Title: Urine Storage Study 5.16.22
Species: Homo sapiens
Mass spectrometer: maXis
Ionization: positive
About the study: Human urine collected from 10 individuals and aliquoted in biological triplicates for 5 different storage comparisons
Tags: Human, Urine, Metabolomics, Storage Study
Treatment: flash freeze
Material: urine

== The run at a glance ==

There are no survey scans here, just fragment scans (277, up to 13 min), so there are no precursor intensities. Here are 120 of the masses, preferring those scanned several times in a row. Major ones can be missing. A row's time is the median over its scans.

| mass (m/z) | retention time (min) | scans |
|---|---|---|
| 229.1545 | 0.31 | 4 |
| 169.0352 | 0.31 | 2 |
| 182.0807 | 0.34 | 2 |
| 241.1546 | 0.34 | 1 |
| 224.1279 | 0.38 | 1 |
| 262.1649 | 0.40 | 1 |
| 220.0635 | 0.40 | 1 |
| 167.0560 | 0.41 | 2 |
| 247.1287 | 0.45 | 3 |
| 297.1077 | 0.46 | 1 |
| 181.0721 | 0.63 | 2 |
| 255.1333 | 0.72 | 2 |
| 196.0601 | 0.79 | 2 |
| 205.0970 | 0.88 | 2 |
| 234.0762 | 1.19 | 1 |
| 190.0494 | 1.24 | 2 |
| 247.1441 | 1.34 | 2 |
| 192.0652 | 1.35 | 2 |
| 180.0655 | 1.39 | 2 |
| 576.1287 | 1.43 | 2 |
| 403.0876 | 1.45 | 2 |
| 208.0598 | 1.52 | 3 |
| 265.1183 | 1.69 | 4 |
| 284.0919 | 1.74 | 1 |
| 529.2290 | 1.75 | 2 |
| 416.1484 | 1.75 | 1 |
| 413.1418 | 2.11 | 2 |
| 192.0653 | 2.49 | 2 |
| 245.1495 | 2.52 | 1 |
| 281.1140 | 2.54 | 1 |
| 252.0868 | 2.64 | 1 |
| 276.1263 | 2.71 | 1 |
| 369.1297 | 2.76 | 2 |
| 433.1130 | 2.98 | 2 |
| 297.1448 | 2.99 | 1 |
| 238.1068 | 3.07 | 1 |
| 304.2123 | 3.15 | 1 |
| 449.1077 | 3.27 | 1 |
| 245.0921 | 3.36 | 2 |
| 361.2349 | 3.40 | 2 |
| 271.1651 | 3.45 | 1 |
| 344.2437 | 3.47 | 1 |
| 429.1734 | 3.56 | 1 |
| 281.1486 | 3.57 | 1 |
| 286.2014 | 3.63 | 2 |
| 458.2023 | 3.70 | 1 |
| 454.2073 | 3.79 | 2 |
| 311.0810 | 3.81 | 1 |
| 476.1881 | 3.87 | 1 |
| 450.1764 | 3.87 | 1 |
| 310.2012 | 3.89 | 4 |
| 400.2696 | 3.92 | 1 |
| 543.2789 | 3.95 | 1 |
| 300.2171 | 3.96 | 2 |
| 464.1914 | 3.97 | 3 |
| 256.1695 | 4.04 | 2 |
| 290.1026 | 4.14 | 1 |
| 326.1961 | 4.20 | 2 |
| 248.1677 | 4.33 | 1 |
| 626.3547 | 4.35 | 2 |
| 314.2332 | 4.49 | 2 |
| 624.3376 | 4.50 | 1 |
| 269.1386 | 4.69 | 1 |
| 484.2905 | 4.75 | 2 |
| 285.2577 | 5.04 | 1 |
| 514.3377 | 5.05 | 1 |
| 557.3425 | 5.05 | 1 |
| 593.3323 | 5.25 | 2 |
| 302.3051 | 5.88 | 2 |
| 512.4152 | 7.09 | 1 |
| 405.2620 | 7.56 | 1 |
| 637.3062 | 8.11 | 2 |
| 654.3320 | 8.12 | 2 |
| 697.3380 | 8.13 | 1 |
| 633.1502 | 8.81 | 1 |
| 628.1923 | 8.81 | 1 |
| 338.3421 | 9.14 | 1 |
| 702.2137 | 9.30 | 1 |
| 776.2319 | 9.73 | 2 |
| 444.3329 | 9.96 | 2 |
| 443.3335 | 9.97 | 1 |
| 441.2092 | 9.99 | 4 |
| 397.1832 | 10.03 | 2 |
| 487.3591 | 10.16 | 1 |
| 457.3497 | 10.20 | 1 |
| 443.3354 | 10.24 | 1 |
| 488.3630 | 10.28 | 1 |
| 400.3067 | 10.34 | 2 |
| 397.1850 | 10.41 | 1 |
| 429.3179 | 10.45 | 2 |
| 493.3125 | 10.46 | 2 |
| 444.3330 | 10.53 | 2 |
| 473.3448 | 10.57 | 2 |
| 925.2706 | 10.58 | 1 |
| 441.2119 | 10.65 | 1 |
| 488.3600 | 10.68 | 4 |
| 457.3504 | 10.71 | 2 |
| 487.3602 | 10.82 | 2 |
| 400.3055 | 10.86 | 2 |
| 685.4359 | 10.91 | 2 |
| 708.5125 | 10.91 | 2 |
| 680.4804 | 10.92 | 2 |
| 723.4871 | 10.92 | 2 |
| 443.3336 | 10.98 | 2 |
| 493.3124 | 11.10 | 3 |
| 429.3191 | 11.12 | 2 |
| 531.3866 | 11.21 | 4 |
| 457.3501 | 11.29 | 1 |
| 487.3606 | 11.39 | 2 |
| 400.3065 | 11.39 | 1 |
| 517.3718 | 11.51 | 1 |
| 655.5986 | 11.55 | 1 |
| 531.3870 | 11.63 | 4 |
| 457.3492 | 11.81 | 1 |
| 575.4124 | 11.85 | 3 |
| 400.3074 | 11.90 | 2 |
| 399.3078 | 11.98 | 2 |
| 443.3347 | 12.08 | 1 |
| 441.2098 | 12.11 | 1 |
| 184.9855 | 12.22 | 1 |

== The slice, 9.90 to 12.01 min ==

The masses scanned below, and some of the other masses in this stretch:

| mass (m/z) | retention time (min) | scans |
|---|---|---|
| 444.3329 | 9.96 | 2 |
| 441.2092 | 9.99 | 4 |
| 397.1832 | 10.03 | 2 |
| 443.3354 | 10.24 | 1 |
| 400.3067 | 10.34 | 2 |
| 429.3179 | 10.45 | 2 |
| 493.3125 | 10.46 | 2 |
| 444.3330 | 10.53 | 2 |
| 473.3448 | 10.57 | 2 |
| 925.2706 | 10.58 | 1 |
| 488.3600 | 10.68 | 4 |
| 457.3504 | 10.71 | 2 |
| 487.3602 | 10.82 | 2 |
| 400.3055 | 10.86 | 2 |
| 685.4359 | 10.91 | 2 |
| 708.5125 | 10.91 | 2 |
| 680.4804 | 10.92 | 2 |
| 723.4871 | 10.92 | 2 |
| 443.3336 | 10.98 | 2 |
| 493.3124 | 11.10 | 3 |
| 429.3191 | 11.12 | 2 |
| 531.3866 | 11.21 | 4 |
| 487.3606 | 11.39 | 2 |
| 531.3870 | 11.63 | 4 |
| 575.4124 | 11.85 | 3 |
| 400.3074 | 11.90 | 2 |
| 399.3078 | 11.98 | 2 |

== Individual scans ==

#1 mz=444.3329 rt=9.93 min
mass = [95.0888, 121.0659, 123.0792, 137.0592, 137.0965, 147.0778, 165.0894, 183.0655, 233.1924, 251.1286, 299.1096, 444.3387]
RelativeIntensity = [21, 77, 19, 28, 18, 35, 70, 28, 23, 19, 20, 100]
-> Best ion formula, uncertain: C24H46NO6+. A better scan would help confirm this.

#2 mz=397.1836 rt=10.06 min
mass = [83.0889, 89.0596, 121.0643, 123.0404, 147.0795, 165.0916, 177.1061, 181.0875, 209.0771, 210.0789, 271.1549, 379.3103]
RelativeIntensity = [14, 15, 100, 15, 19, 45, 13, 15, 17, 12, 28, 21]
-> Low-mass fragments fit 165.0916 C10H13O2+, 89.0596 C4H9O2+. Often a marker: 89.0596 (polyethylene glycol unit); isomers are possible.

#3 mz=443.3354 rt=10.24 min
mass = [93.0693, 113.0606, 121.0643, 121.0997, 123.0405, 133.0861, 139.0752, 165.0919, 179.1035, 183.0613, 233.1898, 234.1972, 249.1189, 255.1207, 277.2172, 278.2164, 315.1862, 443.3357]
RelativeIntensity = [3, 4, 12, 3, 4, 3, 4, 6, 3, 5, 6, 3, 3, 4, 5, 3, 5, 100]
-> Low-mass fragments fit 133.0861 C6H13O3+, 93.0693 C7H9+. Often a marker: 133.0861 (polyethylene glycol unit); isomers are possible.

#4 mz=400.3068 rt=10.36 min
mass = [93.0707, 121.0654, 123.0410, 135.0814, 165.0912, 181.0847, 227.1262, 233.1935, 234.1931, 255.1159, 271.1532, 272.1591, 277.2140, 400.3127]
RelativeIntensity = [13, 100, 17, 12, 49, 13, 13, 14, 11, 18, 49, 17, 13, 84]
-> Tentatively Triton X-45(n=4), CC(C)(C)CC(C)(C)c1ccc(OCCOCCOCCOCCO)cc1 (C22H38O5, [M+NH4]+).
Candidates for C22H38O5 [M+NH4]+, with the chance of each: Triton X-45(n=4), CC(C)(C)CC(C)(C)c1ccc(OCCOCCOCCOCCO)cc1 63%; not listed 37%

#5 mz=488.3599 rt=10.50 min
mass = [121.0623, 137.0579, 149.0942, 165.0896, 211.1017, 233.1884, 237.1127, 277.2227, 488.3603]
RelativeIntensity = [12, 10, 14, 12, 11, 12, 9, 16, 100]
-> Best ion formula, uncertain: C26H50NO7+. A better scan would help confirm this.

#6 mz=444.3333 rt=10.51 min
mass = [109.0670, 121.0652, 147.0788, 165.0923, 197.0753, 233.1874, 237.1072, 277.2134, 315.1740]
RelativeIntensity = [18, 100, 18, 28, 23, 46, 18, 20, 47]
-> Ion formula C24H46NO6+; adduct and structure open. A better scan would help confirm this.

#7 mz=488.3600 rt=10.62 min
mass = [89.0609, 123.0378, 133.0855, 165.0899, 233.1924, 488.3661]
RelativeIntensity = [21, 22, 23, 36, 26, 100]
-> Ion formula C26H50NO7+; adduct and structure open. A better scan would help confirm this.

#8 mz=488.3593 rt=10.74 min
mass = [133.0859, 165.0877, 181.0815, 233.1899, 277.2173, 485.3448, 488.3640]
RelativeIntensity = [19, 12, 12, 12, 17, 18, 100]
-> Best ion formula, uncertain: C26H50NO7+.

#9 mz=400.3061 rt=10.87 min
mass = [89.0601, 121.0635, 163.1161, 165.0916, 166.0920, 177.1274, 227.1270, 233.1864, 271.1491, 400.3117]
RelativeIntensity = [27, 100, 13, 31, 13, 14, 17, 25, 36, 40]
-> Tentatively Triton X-45(n=4), CC(C)(C)CC(C)(C)c1ccc(OCCOCCOCCOCCO)cc1 (C22H38O5, [M+NH4]+).
Candidates for C22H38O5 [M+NH4]+, with the chance of each: Triton X-45(n=4), CC(C)(C)CC(C)(C)c1ccc(OCCOCCOCCOCCO)cc1 66%; not listed 34%

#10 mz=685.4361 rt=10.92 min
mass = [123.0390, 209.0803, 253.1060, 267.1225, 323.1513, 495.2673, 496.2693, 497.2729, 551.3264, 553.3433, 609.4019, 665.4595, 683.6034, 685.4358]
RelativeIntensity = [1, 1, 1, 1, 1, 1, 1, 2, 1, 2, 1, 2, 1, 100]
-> Best ion formula, uncertain: C42H63NaO4P+. Another ion of the same compound would help confirm this.

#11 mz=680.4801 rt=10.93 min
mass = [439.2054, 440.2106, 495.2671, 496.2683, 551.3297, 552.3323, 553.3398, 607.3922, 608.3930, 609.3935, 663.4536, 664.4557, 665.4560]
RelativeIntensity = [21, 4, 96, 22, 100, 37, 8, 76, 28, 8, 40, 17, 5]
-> Neutral losses: NH3 to 663.4536. Likely Tris(2,4-di-tert-butylphenyl)phosphate, CC(C)(C)c1ccc(OP(=O)(Oc2ccc(C(C)(C)C)cc2C(C)(C)C)Oc2ccc(C(C)(C)C)cc2C(C)(C)C)c(C(C)(C)C)c1 (C42H63O4P, [M+NH4]+). Class: Organic phosphoric acids and derivatives.
Candidates for C42H63O4P [M+NH4]+, with the chance of each: Tris(2,4-di-tert-butylphenyl)phosphate, CC(C)(C)c1ccc(OP(=O)(Oc2ccc(C(C)(C)C)cc2C(C)(C)C)Oc2ccc(C(C)(C)C)cc2C(C)(C)C)c(C(C)(C)C)c1 80%; not listed 20%

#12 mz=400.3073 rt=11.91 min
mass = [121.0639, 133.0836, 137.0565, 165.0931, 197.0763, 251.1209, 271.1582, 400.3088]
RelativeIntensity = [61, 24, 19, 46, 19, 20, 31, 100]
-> Ion formula C22H42NO5+; adduct and structure open. A better scan would help confirm this.

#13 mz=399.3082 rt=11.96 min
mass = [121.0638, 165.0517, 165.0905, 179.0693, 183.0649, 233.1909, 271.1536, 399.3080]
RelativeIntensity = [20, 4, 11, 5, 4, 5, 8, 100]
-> Tentative formulas, best first: C23H43O5+, score 0.17.

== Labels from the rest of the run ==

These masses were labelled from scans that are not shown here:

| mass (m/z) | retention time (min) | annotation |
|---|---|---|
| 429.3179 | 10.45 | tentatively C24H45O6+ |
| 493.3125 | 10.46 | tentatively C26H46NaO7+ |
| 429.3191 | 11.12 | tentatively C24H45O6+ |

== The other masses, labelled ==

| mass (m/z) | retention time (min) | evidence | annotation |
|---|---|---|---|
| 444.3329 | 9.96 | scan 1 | tentatively C24H46NO6+ |
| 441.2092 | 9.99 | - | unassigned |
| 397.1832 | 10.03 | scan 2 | unassigned |
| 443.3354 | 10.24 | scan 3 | unassigned |
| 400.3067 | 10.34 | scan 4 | tentatively Triton X-45(n=4), C22H38O5 [M+NH4]+, usually a lab contaminant |
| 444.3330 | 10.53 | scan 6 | probably C24H46NO6+ |
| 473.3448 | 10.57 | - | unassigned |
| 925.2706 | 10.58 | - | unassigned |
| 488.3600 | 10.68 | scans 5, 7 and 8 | tentatively C26H50NO7+ |
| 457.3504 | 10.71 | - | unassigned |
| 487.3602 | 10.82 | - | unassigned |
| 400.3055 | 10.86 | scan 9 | tentatively Triton X-45(n=4), C22H38O5 [M+NH4]+, usually a lab contaminant |
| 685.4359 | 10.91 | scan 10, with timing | probably [M+Na]+ of the molecule that gives 680.4804 (likely Tris(2,4-di-tert-butylphenyl)phosphate), usually a lab contaminant |
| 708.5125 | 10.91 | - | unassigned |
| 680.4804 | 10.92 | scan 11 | likely Tris(2,4-di-tert-butylphenyl)phosphate, C42H63O4P [M+NH4]+, usually a lab contaminant |
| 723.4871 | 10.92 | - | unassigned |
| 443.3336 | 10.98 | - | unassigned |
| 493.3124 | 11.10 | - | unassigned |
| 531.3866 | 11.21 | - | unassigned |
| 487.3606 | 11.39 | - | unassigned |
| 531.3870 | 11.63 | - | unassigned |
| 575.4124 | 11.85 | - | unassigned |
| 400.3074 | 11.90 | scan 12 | probably C22H42NO5+ |
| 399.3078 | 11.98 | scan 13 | unassigned |

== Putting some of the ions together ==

- At 10.92 min, 2 masses probably come from one molecule, likely Tris(2,4-di-tert-butylphenyl)phosphate (C42H63O4P), usually a lab contaminant: 680.4804 [M+NH4]+ and 685.4359 [M+Na]+.